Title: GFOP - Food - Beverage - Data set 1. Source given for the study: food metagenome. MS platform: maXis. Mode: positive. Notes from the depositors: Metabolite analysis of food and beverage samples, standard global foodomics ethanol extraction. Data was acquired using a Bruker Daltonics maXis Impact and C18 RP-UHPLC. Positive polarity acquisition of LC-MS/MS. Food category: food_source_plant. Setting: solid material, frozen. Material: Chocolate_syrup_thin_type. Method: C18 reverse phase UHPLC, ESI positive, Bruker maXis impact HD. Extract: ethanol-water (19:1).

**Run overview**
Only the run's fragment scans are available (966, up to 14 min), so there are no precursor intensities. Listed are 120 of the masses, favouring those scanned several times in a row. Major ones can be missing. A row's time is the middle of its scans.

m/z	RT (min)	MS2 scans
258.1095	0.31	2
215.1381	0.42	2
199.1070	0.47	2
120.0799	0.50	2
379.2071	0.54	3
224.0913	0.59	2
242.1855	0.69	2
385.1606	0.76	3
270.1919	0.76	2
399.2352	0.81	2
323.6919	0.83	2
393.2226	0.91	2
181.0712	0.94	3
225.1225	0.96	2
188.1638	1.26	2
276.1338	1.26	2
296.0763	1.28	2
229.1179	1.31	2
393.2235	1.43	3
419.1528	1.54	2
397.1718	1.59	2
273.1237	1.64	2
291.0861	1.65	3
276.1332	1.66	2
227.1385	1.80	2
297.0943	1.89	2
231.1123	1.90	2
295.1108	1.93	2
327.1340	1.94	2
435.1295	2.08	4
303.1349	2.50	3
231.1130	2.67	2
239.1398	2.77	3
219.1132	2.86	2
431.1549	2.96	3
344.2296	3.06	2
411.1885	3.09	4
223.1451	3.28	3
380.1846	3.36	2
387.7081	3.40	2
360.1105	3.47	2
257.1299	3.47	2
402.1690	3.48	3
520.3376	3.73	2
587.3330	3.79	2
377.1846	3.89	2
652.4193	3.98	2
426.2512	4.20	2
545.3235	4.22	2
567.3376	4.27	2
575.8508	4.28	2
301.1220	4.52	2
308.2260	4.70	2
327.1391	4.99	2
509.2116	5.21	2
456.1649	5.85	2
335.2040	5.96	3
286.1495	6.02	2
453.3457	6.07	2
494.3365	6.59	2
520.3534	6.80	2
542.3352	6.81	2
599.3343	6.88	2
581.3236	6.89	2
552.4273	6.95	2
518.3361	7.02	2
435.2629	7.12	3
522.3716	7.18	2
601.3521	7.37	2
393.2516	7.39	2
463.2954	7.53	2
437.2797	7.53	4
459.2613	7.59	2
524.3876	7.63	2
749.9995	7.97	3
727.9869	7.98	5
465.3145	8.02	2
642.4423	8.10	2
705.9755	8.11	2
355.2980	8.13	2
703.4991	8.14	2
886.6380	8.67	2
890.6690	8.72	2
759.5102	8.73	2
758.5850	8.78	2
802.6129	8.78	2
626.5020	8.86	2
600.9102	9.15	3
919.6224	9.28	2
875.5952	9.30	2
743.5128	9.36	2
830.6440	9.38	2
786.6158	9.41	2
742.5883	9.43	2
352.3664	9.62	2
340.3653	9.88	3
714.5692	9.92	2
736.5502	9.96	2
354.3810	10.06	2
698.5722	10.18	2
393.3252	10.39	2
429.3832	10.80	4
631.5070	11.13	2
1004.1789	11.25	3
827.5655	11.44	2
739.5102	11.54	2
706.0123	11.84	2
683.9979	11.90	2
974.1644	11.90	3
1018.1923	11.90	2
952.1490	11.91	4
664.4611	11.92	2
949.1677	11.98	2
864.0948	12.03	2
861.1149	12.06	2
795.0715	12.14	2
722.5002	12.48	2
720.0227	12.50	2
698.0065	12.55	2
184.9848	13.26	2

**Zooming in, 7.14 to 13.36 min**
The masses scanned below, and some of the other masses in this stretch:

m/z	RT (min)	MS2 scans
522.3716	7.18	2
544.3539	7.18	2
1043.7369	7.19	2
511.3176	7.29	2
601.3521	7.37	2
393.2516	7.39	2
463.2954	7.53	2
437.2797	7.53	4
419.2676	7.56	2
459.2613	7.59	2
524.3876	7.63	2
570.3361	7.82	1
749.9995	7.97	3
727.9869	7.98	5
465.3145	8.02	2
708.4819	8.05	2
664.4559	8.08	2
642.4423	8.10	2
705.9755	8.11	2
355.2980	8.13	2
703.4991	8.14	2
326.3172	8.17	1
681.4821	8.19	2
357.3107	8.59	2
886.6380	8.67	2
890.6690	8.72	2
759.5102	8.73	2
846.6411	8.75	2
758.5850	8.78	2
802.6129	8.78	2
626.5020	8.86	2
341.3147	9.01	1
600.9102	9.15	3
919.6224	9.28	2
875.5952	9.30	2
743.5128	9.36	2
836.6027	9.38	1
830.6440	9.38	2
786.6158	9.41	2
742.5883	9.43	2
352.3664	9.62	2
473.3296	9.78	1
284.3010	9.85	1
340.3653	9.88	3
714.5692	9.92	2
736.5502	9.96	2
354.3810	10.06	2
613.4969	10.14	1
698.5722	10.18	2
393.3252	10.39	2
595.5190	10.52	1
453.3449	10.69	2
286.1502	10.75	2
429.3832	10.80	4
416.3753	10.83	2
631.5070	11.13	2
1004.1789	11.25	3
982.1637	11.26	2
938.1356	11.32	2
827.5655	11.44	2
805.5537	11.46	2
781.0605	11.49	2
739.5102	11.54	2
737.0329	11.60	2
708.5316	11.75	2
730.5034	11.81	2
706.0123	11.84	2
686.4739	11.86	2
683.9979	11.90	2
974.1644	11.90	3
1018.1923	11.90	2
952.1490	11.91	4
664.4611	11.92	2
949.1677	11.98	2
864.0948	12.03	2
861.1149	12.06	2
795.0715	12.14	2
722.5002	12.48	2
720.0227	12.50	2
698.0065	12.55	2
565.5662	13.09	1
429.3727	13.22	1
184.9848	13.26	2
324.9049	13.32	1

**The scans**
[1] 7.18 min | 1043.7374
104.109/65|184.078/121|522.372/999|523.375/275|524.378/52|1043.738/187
Best ion formula, uncertain: C52H108NaO18+. Another ion of the same compound would help confirm this. Much of the strong signal is not assigned to this ion.

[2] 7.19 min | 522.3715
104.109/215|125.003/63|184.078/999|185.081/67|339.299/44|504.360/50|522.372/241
Tentative formulas, best first: C29H52N3O3S+ 0.19.

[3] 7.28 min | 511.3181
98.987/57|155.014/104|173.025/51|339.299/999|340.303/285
Best ion formula, uncertain: C30H48KO4+. Another ion of the same compound would help confirm this.

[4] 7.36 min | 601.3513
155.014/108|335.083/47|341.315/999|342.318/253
Best ion formula, uncertain: C38H49O6+. Another ion of the same compound would help confirm this.

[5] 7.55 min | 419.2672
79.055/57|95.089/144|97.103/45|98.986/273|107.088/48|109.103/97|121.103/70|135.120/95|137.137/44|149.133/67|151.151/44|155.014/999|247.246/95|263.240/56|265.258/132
By mass alone: 149.133 C11H17+, 79.055 C6H7+.

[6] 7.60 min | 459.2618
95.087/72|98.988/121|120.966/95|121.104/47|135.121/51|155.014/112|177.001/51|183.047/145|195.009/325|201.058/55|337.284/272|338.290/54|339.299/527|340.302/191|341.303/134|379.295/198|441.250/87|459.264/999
Neutral losses: H2O to 441.250, HPO3 to 379.295. By mass alone: 95.087 C7H11+.

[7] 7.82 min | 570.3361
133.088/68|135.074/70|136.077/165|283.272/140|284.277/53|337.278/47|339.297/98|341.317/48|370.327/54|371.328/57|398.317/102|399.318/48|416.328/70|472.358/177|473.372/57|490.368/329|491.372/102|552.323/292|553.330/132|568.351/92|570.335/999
Neutral losses: H2O to 552.323, H3PO4 to 472.358.

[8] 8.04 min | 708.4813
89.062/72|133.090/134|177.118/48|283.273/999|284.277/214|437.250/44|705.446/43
Best ion formula, uncertain: C34H71NNaO12+. Another ion of the same compound would help confirm this. Much of the strong signal is not assigned to this ion.

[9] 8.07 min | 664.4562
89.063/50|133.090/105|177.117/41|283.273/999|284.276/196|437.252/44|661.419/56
Best ion formula, uncertain: C32H67NNaO11+. Another ion of the same compound would help confirm this. Much of the strong signal is not assigned to this ion.

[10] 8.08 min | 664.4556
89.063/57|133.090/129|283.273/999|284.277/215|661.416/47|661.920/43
Best ion formula, uncertain: C32H67NNaO11+. Another ion of the same compound would help confirm this. Much of the strong signal is not assigned to this ion.

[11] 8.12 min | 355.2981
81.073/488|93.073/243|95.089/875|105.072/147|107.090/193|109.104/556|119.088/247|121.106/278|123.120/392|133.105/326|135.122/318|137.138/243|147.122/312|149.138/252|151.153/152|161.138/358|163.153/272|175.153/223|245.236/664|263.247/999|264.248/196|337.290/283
By mass alone: 163.153 C6H19N4O+, 149.138 C5H17N4O+.

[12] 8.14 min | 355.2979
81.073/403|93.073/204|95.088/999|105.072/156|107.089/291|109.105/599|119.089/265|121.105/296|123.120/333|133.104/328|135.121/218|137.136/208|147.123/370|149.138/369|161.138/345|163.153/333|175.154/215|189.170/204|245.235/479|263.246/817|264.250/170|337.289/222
By mass alone: 163.153 C6H19N4O+, 149.138 C5H17N4O+, 147.123 C5H15N4O+.

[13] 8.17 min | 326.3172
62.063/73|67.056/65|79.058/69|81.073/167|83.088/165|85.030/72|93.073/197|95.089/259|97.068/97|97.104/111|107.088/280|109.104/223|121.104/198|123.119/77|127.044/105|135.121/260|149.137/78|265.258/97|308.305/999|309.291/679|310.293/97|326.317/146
Neutral losses: NH3 to 309.291, H2O to 308.305. Tentative formulas, best first: C19H40N3O+ 0.81. Top candidate: [M+H]+ of C19H39N3O.

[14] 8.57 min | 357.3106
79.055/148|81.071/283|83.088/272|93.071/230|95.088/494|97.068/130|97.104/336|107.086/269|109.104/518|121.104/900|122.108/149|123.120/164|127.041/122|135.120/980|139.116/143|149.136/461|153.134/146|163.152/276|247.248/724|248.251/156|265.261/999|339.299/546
Neutral losses: H2O to 339.299. By mass alone: 107.086 C8H11+, 93.071 C7H9+, 79.055 C6H7+.

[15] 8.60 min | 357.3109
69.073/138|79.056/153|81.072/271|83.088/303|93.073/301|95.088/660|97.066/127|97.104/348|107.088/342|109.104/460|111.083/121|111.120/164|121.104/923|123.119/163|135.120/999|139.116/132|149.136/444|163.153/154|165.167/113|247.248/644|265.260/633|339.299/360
Neutral losses: H2O to 339.299.

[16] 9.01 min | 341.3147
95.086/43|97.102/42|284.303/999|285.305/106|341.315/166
Tentative formulas, best first: C20H41N2O2+ 0.34.

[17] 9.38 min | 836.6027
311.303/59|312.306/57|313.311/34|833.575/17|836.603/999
Best ion formula, uncertain: C44H84NO13+. What was isolated is the M+2 isotope of that ion.

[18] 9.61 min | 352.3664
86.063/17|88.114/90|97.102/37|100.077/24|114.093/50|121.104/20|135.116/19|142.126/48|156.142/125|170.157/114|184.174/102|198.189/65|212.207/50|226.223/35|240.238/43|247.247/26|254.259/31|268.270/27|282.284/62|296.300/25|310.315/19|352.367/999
Neutral losses: C3H6 to 310.315, C4H8 to 296.300. By mass alone: 100.077 C5H10NO+, 97.102 C7H13+.

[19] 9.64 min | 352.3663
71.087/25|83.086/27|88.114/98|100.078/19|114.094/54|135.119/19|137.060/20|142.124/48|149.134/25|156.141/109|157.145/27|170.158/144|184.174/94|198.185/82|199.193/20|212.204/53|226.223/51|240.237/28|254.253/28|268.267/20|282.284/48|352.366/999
By mass alone: 142.124 C8H16NO+, 83.086 C6H11+, 71.087 C5H11+.

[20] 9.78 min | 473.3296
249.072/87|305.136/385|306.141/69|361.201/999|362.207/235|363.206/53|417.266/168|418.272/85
Neutral losses: C4H8 to 417.266. Tentative formulas, best first: C29H45O5+ 0.12. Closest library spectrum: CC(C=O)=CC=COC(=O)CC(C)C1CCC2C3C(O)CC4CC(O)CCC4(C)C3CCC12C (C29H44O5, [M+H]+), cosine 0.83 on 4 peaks; too weak to name it.

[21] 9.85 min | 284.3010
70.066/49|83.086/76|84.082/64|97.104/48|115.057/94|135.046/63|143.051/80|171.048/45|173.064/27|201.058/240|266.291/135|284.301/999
Neutral losses: H2O to 266.291. By mass alone: 83.086 C6H11+, 70.066 C4H8N+. Possible markers: 70.066 (proline immonium).

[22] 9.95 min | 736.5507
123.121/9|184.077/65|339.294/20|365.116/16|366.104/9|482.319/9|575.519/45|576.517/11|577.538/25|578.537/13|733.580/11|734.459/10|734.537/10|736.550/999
Best ion formula, uncertain: C39H79NO9P+.

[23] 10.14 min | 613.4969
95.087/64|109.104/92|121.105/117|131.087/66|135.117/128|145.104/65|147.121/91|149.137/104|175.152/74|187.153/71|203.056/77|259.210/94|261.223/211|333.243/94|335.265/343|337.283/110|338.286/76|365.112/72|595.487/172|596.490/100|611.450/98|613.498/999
Neutral losses: H2O to 595.487. By mass alone: 149.137 C5H17N4O+.

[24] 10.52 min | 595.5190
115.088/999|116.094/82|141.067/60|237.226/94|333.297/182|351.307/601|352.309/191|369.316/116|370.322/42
Best ion formula, uncertain: C37H69O5+. What was isolated is the M+2 isotope of that ion.

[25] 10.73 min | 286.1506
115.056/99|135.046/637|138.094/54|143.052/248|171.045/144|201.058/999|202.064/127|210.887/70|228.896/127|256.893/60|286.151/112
Tentative formulas, best first: C14H24NO3S+ 0.20.

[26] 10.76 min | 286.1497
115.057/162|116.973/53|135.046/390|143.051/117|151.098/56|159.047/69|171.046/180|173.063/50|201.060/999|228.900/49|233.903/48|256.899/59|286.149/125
Tentative formulas, best first: C14H24NO3S+ 0.15.

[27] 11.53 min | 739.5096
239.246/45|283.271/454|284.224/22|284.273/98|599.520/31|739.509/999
Best ion formula, uncertain: C39H74NNaO8P+. What was isolated is the M+1 isotope of that ion.

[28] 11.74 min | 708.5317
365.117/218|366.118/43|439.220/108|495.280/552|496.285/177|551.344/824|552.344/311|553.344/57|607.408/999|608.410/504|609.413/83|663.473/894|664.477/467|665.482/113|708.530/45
Neutral losses: C2H7N to 663.473. Tentative formulas, best first: C41H75NO6P+ 0.24.

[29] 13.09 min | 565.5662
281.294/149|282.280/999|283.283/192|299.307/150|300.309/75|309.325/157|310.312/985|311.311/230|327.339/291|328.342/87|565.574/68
Likely N-[2-(hexadecanoylamino)ethyl]octadecanamide, CCCCCCCCCCCCCCCCCC(=O)NCCNC(=O)CCCCCCCCCCCCCCC or a close isomer (C36H72N2O2, [M+H]+).

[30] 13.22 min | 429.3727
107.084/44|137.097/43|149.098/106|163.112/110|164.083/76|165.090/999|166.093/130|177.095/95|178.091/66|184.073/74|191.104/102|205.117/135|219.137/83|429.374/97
Ion C29H49O2+, likely [M+H]+ of C29H48O2; structure open. Class: Prenol lipids.

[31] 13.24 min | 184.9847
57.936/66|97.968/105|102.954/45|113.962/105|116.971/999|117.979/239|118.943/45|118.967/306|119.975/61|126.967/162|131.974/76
Reads as inorganic or metal-containing ion.

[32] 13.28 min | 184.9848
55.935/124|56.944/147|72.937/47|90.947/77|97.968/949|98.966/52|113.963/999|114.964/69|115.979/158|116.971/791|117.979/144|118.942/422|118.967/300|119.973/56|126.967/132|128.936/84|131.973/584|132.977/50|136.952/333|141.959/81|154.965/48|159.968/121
Reads as inorganic or metal-containing ion.

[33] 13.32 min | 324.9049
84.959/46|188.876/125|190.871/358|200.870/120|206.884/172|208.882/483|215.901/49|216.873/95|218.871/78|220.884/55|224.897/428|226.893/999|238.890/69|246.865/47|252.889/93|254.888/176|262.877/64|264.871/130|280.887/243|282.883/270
Reads as inorganic or metal-containing ion.

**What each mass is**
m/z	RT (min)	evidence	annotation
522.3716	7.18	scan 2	unknown
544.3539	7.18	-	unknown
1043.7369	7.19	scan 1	tentatively C52H108NaO18+ (the spectrum may be mixed)
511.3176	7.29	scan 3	tentatively C30H48KO4+
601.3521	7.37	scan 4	tentatively C38H49O6+
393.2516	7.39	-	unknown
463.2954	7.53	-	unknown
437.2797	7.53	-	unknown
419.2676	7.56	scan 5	unknown
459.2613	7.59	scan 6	unknown
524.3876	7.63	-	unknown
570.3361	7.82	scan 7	unknown
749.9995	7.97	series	probably a PEG-type polymer or detergent, one of a series 44.026 Da apart in neutral mass
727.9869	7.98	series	probably a PEG-type polymer or detergent, one of a series 44.026 Da apart in neutral mass
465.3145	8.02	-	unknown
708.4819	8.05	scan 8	tentatively C34H71NNaO12+ (the spectrum may be mixed), in a PEG-type series, so probably a contaminant
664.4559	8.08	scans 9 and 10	tentatively C32H67NNaO11+ (the spectrum may be mixed), in a PEG-type series, so probably a contaminant
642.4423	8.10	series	probably a PEG-type polymer or detergent, one of a series 44.026 Da apart in neutral mass
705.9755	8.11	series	probably a PEG-type polymer or detergent, one of a series 44.026 Da apart in neutral mass
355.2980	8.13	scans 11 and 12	unknown
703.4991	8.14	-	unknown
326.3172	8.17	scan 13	unknown
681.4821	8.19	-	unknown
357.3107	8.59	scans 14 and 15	unknown
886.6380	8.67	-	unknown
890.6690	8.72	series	probably a PEG-type polymer or detergent, one of a series 44.026 Da apart in neutral mass
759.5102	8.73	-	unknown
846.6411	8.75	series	probably a PEG-type polymer or detergent, one of a series 44.026 Da apart in neutral mass
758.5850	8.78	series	probably a PEG-type polymer or detergent, one of a series 44.026 Da apart in neutral mass
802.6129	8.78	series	probably a PEG-type polymer or detergent, one of a series 44.026 Da apart in neutral mass
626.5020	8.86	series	probably a PEG-type polymer or detergent, one of a series 44.026 Da apart in neutral mass
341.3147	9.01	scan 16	unknown
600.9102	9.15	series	probably a PEG-type polymer or detergent, one of a series 44.026 Da apart in neutral mass
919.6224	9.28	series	probably a PEG-type polymer or detergent, one of a series 44.026 Da apart in neutral mass
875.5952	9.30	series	probably a PEG-type polymer or detergent, one of a series 44.026 Da apart in neutral mass
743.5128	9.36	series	probably a PEG-type polymer or detergent, one of a series 44.026 Da apart in neutral mass
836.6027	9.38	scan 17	perhaps an isotope peak of C44H84NO13+
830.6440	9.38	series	probably a PEG-type polymer or detergent, one of a series 44.026 Da apart in neutral mass
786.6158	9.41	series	probably a PEG-type polymer or detergent, one of a series 44.026 Da apart in neutral mass
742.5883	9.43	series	probably a PEG-type polymer or detergent, one of a series 44.026 Da apart in neutral mass
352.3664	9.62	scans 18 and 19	unknown
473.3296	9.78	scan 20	unknown
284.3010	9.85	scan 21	unknown
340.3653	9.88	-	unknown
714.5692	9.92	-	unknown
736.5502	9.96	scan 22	tentatively C39H79NO9P+
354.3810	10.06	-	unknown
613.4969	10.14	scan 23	unknown
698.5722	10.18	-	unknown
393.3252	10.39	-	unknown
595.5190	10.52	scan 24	perhaps an isotope peak of C37H69O5+
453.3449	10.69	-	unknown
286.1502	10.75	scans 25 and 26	unknown
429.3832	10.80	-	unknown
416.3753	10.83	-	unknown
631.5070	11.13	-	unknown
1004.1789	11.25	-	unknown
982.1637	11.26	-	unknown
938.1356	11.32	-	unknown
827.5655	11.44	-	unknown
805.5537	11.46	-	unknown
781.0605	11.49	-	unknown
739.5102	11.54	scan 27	perhaps an isotope peak of C39H74NNaO8P+
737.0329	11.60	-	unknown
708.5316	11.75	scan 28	unknown
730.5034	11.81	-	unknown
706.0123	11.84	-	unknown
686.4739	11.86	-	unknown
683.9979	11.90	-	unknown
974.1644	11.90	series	probably a PEG-type polymer or detergent, one of a series 44.026 Da apart in neutral mass
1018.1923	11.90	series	probably a PEG-type polymer or detergent, one of a series 44.026 Da apart in neutral mass
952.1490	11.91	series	probably a PEG-type polymer or detergent, one of a series 44.026 Da apart in neutral mass
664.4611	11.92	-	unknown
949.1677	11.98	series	probably a PEG-type polymer or detergent, one of a series 44.026 Da apart in neutral mass
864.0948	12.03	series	probably a PEG-type polymer or detergent, one of a series 44.026 Da apart in neutral mass
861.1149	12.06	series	probably a PEG-type polymer or detergent, one of a series 44.026 Da apart in neutral mass
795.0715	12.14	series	probably a PEG-type polymer or detergent, one of a series 44.026 Da apart in neutral mass
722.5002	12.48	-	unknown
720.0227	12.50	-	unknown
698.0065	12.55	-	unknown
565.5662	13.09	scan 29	likely N-[2-(hexadecanoylamino)ethyl]octadecanamide or an isomer, C36H72N2O2 [M+H]+, usually a lab contaminant
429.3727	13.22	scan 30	probably C29H48O2 [M+H]+
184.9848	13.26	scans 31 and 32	probably an inorganic or metal-containing ion
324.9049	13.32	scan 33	probably an inorganic or metal-containing ion